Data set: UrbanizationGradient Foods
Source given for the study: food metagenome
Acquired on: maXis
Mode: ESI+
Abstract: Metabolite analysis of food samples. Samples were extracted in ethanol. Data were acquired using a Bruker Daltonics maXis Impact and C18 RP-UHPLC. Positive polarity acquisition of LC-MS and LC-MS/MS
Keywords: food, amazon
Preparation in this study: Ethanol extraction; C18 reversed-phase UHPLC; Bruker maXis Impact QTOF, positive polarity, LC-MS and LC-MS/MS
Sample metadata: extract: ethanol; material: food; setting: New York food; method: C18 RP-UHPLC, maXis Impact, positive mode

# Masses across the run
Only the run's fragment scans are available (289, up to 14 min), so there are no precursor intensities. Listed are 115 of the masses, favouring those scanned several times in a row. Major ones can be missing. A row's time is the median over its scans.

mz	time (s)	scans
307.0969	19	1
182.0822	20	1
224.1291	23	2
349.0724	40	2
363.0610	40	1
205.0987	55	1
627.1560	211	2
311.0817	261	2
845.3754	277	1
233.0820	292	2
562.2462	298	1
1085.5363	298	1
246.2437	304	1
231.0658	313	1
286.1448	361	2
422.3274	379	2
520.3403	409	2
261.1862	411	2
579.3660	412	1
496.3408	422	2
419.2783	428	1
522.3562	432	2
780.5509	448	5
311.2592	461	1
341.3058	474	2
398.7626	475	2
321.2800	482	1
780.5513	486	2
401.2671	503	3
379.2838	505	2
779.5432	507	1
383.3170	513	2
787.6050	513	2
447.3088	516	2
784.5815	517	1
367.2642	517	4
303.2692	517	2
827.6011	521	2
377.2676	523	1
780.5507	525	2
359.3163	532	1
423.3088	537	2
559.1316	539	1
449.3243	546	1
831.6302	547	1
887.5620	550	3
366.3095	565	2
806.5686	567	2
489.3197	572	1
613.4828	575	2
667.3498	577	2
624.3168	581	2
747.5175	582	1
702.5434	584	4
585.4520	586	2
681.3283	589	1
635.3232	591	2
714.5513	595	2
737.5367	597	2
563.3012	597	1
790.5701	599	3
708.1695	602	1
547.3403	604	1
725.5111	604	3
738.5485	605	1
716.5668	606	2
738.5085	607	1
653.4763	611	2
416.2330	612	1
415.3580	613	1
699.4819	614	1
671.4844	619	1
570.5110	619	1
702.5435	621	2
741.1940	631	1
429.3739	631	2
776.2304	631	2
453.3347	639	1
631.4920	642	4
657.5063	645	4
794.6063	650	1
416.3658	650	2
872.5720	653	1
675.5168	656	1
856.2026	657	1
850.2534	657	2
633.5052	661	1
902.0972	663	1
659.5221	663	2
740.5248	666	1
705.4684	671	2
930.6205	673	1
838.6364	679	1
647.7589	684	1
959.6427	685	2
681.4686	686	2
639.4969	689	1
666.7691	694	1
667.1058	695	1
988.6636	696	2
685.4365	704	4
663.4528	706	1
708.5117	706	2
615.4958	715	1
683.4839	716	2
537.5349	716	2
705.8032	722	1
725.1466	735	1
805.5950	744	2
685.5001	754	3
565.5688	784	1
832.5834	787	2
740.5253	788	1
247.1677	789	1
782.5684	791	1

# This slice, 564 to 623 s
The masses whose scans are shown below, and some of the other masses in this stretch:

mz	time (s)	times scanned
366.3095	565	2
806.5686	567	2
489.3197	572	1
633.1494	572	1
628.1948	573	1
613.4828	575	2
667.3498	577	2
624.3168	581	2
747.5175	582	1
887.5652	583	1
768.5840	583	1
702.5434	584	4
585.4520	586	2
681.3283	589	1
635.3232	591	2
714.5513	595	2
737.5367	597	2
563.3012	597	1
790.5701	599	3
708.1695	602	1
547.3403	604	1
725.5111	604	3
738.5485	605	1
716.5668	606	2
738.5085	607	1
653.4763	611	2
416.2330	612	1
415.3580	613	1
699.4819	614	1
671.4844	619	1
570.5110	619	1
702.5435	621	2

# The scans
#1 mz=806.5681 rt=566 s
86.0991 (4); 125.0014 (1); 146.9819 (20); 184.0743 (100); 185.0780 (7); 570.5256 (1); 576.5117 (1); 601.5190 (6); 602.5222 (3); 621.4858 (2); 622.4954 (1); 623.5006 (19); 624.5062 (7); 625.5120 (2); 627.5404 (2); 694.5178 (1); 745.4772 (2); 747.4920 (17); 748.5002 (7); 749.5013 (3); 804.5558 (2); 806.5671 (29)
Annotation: Likely formula C46H80NO8P ([M+H]+, ion C46H81NO8P+).
Peak formulas, by exact mass:
m/z 184.0743 C5H15NO4P+
m/z 748.5002 C42H71NO8P+ loss of C4H10
m/z 806.5671 C46H81NO8P+ precursor

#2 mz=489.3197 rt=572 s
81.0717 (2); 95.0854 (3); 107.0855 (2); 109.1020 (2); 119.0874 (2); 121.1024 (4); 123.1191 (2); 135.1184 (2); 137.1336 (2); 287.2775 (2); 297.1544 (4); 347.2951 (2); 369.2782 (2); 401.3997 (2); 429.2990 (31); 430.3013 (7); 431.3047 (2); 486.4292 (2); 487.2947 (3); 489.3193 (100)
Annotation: Likely formula C27H46O6 ([M+Na]+, ion C27H46NaO6+).
Possible structures for C27H46O6 [M+Na]+ (probability):
CC(=O)OCCC(CCCC1(C)C(C)CCC2(C)C(COC(C)=O)CCCC12)COC(C)=O (in silico): 0.11
CC(=O)OCCC(C)CCC1(C)C(C)C(OC(C)=O)C(OC(C)=O)C2C(C)(C)CCCC21C (in silico): 0.05
not listed: 0.84
Peak formulas, by exact mass:
m/z 81.0717 C6H9+
m/z 95.0854 C7H11+
m/z 107.0855 C8H11+
m/z 109.1020 C8H13+
m/z 119.0874 C9H11+
m/z 121.1024 C9H13+
m/z 135.1184 C10H15+
m/z 137.1336 C10H17+
m/z 287.2775 C21H35+
m/z 429.2990 C25H42NaO4+ loss of C2H4O2
m/z 489.3193 C27H46NaO6+ precursor

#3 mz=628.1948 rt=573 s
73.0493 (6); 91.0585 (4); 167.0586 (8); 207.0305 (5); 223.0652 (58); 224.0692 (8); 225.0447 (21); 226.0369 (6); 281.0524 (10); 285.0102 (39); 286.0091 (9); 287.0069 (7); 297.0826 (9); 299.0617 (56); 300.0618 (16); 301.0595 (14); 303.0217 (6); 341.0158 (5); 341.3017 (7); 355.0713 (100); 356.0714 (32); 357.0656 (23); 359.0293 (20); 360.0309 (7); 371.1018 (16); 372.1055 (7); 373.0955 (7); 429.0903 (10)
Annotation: Likely siloxane background ion.

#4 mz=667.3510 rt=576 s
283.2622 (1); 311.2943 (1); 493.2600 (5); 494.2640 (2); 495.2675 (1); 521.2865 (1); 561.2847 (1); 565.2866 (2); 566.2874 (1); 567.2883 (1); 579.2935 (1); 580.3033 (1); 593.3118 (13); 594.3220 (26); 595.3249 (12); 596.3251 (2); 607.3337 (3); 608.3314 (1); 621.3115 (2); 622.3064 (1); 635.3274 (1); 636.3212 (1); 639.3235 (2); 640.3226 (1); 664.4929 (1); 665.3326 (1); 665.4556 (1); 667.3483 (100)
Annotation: Ion formula probably C39H47N4O6+.
Peak formulas, by exact mass:
m/z 565.2866 C34H37N4O4+
m/z 566.2874 C38H36N3O2+
m/z 593.3118 C36H41N4O4+ loss of C3H6O2
m/z 594.3220 C38H44NO5+ loss of CH3N3O
m/z 607.3337 C37H43N4O4+ loss of C2H4O2
m/z 621.3115 C37H41N4O5+ loss of C2H6O
m/z 639.3235 C37H43N4O6+ loss of C2H4
m/z 667.3483 C39H47N4O6+ precursor

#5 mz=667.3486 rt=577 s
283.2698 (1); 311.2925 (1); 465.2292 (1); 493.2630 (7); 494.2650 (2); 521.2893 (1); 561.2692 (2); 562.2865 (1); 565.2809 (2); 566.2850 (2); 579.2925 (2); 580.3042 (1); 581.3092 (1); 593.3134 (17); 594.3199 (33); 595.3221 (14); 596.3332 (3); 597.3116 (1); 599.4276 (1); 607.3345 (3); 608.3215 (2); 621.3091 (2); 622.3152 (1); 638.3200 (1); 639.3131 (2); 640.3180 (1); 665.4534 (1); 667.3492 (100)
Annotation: Ion formula probably C39H47N4O6+.
Peak formulas, by exact mass:
m/z 561.2692 C37H37O5+
m/z 565.2809 C34H37N4O4+
m/z 566.2850 C38H36N3O2+
m/z 593.3134 C36H41N4O4+ loss of C3H6O2
m/z 594.3199 C38H44NO5+ loss of CH3N3O
m/z 607.3345 C37H43N4O4+ loss of C2H4O2
m/z 621.3091 C37H41N4O5+ loss of C2H6O
m/z 667.3492 C39H47N4O6+ precursor

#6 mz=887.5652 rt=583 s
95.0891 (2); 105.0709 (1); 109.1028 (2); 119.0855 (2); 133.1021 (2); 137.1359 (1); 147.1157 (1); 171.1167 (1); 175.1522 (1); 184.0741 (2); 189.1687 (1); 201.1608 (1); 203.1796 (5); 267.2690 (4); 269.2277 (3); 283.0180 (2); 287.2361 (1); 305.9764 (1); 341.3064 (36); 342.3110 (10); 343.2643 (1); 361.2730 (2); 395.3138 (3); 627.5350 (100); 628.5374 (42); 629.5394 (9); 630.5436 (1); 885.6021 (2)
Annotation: Likely formula C47H83O13P ([M+H]+, ion C47H84O13P+).
Peak formulas, by exact mass:
m/z 203.1796 C15H23+
m/z 341.3064 C21H41O3+

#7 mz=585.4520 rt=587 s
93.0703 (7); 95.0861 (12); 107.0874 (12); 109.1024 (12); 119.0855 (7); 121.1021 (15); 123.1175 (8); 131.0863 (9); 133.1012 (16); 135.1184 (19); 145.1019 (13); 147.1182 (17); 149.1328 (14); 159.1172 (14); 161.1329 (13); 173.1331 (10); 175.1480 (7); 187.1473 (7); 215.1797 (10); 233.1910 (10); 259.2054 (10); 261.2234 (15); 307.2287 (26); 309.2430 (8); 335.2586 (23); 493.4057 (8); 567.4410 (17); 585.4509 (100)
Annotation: Ion formula probably C37H61O5+.
Peak formulas, by exact mass:
m/z 93.0703 C7H9+
m/z 95.0861 C7H11+
m/z 107.0874 C8H11+
m/z 109.1024 C8H13+
m/z 119.0855 C9H11+
m/z 121.1021 C9H13+
m/z 123.1175 C9H15+
m/z 131.0863 C10H11+
m/z 133.1012 C10H13+
m/z 135.1184 C10H15+
m/z 145.1019 C11H13+
m/z 147.1182 C11H15+
m/z 149.1328 C11H17+
m/z 159.1172 C12H15+
m/z 161.1329 C12H17+
m/z 173.1331 C13H17+
m/z 175.1480 C13H19+
m/z 215.1797 C16H23+
m/z 233.1910 C16H25O+
m/z 259.2054 C18H27O+
m/z 261.2234 C18H29O+
m/z 307.2287 C19H31O3+
m/z 309.2430 C19H33O3+
m/z 335.2586 C21H35O3+
m/z 493.4057 C34H53O2+ loss of C3H8O3
m/z 567.4410 C37H59O4+ loss of H2O
m/z 585.4509 C37H61O5+ precursor

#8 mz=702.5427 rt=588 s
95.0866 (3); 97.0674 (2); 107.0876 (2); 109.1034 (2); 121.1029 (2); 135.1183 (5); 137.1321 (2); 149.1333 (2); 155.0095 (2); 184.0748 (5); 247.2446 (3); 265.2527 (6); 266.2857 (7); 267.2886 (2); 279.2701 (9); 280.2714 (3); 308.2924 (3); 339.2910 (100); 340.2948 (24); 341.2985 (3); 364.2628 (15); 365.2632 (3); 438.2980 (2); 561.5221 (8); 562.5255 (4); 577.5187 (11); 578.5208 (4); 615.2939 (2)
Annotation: Composition C39H77NO7P+; not identified further. Likely class: Glycerophospholipids.
Peak formulas, by exact mass:
m/z 135.1183 C10H15+
m/z 184.0748 C5H15NO4P+
m/z 265.2527 C18H33O+
m/z 266.2857 C18H36N+
m/z 279.2701 C19H35O+
m/z 339.2910 C21H39O3+

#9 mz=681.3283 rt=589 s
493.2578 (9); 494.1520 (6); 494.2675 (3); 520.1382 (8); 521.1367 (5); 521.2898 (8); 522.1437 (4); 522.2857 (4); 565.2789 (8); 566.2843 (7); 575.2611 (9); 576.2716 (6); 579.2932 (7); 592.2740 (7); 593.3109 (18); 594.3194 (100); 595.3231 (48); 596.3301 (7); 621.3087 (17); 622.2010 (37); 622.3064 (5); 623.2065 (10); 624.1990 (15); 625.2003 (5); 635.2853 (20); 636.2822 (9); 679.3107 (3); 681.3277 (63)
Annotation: Neutral losses: C2H6O to 635.2853, C2H4O2 to 621.3087.

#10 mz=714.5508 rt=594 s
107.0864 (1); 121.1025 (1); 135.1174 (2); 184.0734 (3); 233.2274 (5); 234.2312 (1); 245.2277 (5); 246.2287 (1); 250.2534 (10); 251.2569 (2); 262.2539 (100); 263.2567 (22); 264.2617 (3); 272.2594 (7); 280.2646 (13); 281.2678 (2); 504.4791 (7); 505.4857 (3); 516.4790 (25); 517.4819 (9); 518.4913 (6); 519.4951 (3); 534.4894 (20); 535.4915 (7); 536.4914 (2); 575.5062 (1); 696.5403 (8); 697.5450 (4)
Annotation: A weak lead: HexCer 34:2;O3, C40H75NO9, [M+H]+.
Peak formulas, by exact mass:
m/z 233.2274 C17H29+
m/z 245.2277 C18H29+
m/z 250.2534 C17H32N+
m/z 262.2539 C18H32N+
m/z 272.2594 C16H34NO2+
m/z 280.2646 C18H34NO+
m/z 504.4791 C33H62NO2+
m/z 516.4790 C34H62NO2+
m/z 534.4894 C34H64NO3+
m/z 696.5403 C40H74NO8+ loss of H2O

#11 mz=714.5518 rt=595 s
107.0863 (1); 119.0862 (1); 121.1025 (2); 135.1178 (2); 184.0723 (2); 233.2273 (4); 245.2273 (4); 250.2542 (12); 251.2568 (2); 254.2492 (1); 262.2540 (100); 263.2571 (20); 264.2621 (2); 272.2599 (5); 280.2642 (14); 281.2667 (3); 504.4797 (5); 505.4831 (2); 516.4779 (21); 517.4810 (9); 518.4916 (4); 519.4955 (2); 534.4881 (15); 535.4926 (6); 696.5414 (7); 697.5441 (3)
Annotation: A weak lead: HexCer 34:2;O3, C40H75NO9, [M+H]+.
Peak formulas, by exact mass:
m/z 245.2273 C18H29+
m/z 250.2542 C17H32N+
m/z 262.2540 C18H32N+
m/z 272.2599 C16H34NO2+
m/z 280.2642 C18H34NO+
m/z 504.4797 C33H62NO2+
m/z 534.4881 C34H64NO3+
m/z 696.5414 C40H74NO8+ loss of H2O

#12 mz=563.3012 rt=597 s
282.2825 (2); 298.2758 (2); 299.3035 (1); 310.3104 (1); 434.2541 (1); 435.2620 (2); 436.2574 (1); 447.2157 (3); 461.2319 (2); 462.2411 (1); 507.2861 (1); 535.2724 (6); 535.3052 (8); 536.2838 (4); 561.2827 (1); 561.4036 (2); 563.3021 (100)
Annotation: Neutral losses: CO to 535.3052, C2H4 to 535.2724.

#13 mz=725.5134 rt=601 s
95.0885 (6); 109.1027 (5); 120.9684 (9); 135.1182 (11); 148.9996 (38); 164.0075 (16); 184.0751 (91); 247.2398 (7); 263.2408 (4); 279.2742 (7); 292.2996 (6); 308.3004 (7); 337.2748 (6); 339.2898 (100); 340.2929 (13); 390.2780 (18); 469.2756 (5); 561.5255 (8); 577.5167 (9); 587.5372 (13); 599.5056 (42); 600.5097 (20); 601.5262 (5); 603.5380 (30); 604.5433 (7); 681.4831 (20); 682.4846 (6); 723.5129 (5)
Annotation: Low-mass fragments fit 135.1182 C10H15+, 109.1027 C8H13+.

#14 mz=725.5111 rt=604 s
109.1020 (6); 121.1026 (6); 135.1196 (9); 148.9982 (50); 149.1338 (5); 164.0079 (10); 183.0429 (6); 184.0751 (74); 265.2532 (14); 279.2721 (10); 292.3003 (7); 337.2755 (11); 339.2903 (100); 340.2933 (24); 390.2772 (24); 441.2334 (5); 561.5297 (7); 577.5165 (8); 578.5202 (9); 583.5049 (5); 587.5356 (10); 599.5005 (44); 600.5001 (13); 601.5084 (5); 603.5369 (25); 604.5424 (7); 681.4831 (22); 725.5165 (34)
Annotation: Low-mass fragments fit 121.1026 C9H13+, 109.1020 C8H13+.

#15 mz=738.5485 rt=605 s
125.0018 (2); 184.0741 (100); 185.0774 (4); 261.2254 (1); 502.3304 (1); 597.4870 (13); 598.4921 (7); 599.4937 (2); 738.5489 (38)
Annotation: Level 3: PC O-34:5 | C42H76NO7P | [M+H]+.
Peak formulas, by exact mass:
m/z 184.0741 C5H15NO4P+
m/z 738.5489 C42H77NO7P+ precursor

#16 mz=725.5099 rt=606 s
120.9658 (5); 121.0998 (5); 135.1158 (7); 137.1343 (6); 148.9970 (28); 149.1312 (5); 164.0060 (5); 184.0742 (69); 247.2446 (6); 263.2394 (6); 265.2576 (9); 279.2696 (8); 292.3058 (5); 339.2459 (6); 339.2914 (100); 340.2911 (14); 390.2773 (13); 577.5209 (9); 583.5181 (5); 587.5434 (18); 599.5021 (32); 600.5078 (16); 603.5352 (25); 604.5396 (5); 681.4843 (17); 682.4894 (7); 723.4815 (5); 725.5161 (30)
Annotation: Candidate ion formulas, none certain: C39H75NaO8P+, score 0.08. Low-mass fragments fit 137.1343 C10H17+.

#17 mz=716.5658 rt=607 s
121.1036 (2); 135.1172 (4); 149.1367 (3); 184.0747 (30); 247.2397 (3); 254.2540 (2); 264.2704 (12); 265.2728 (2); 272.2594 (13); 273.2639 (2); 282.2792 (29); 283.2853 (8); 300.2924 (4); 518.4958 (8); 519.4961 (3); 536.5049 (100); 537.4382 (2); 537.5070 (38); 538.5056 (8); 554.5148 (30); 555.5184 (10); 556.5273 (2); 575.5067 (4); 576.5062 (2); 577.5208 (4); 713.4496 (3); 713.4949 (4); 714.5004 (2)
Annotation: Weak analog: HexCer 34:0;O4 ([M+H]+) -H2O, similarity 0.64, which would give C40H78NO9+. Candidate ion formulas, none certain: C40H78NO9+, score 0.64; C47H74NO4+, score 0.10. Top candidate: [M+H]+ of C40H77NO9. Assuming C40H78NO9+: assigned ions: 554.5148 C34H68NO4+, 538.5056 C37H64NO+, 536.5049 C34H66NO3+, 518.4958 C34H64NO2+, 300.2924 C18H38NO2+, 282.2792 C18H36NO+, 272.2594 C16H34NO2+, 264.2704 C18H34N+. Neutral losses: C6H10O5 to 554.5148, C6H12O6 to 536.5049.

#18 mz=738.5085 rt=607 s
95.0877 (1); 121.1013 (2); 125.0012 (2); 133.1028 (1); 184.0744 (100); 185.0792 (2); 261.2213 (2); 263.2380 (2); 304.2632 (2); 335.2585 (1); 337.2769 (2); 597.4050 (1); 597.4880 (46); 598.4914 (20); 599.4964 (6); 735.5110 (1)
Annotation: Composition C41H73NO8P+; not identified further.
Peak formulas, by exact mass:
m/z 184.0744 C5H15NO4P+

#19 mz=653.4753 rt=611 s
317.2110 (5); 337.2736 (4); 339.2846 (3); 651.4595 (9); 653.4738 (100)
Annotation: Ion formula probably C39H66NaO6+. This ion alone may not settle the call.

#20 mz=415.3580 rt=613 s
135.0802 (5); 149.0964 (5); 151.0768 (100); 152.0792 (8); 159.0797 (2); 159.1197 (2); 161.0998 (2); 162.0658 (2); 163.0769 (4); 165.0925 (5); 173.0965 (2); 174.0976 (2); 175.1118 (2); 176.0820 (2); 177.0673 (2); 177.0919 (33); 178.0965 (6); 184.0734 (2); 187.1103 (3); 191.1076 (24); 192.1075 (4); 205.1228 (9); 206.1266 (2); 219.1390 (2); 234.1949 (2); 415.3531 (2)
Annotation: Ion formula probably C28H47O2+.
Possible structures for C28H46O2 [M+H]+ (probability):
CC(C)=CCCC(C)CCCC(C)CCCC1(C)CCc2cc(O)c(C)c(C)c2O1: 0.28
CC(C)=CCCC(C)CCCC(C)CCCC1(C)CCc2c(C)c(O)cc(C)c2O1: 0.13
not listed: 0.59
Peak formulas, by exact mass:
m/z 135.0802 C9H11O+
m/z 149.0964 C10H13O+
m/z 151.0768 C9H11O2+
m/z 163.0769 C10H11O2+
m/z 165.0925 C10H13O2+
m/z 177.0919 C11H13O2+
m/z 191.1076 C12H15O2+
m/z 205.1228 C13H17O2+

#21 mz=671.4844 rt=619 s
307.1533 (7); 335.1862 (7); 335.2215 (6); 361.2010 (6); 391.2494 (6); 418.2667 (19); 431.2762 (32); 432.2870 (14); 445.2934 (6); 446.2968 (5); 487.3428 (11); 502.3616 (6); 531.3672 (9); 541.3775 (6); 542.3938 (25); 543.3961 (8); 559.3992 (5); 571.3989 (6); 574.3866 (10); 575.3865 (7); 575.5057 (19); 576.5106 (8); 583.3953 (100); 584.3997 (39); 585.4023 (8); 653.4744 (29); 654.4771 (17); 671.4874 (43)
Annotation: Candidate ion formulas, none certain: C36H67N2O9+, score 0.66; C34H68N2NaO9+, score 0.25. Top candidate: [M+H]+ of C36H66N2O9. Assuming C36H67N2O9+: assigned product ions: 653.4744 C36H65N2O8+, 583.3953 C31H55N2O8+, 541.3775 C30H53O8+, 531.3672 C27H51N2O8+, 487.3428 C25H47N2O7+, 445.2934 C22H41N2O7+, 431.2762 C21H39N2O7+, 391.2494 C18H35N2O7+. Neutral losses: H2O to 653.4744.

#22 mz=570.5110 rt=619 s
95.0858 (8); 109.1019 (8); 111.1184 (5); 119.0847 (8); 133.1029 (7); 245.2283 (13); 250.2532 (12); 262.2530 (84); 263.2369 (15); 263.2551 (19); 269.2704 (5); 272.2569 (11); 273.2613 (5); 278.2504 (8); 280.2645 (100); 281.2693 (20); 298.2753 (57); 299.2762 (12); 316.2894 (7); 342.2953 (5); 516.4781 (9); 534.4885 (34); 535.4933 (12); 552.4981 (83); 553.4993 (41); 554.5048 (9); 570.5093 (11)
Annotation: Likely formula C34H67NO5 ([M+H]+, ion C34H68NO5+).
Peak formulas, by exact mass:
m/z 95.0858 C7H11+
m/z 109.1019 C8H13+
m/z 111.1184 C8H15+
m/z 133.1029 C10H13+
m/z 245.2283 C18H29+
m/z 250.2532 C17H32N+
m/z 262.2530 C18H32N+
m/z 263.2369 C18H31O+
m/z 278.2504 C18H32NO+
m/z 280.2645 C18H34NO+
m/z 298.2753 C18H36NO2+
m/z 534.4885 C34H64NO3+ loss of 2 H2O
m/z 552.4981 C34H66NO4+ loss of H2O
m/z 570.5093 C34H68NO5+ precursor

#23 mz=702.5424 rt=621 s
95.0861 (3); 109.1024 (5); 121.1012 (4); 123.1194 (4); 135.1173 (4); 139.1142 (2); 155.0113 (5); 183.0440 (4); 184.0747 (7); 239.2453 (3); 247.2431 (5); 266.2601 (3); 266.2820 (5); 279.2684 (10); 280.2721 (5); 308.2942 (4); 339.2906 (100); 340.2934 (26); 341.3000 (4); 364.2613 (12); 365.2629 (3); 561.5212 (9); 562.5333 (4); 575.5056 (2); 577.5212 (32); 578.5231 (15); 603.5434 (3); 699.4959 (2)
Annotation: Composition C39H77NO7P+; not identified further. Likely class: Glycerophospholipids.
Peak formulas, by exact mass:
m/z 109.1024 C8H13+
m/z 155.0113 C3H8O5P+
m/z 184.0747 C5H15NO4P+
m/z 247.2431 C18H31+
m/z 279.2684 C19H35O+
m/z 308.2942 C20H38NO+
m/z 339.2906 C21H39O3+
m/z 364.2613 C18H39NO4P+
m/z 577.5212 C37H69O4+

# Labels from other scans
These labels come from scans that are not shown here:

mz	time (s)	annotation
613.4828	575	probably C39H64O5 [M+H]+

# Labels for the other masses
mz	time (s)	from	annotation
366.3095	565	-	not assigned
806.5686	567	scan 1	probably C46H80NO8P [M+H]+
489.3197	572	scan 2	probably C27H46O6 [M+Na]+
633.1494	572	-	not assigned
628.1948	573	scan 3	probably a siloxane background ion
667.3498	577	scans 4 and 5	tentatively C39H47N4O6+
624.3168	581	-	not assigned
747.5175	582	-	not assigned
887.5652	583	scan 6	probably C47H83O13P [M+H]+
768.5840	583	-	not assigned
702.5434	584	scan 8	C39H77NO7P+
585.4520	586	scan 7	tentatively C37H61O5+
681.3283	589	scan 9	not assigned
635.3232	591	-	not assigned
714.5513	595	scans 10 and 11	tentatively HexCer 34:2;O3, C40H75NO9 [M+H]+
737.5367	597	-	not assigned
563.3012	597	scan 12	not assigned
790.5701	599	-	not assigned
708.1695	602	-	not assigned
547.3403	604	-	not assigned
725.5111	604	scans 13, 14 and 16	not assigned
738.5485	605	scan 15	PC O-34:5, C42H76NO7P [M+H]+
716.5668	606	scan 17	not assigned
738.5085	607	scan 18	C41H73NO8P+
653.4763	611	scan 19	tentatively C39H66NaO6+
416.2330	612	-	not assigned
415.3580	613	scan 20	tentatively C28H47O2+
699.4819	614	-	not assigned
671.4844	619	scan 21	not assigned
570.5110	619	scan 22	probably C34H67NO5 [M+H]+
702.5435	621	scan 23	C39H77NO7P+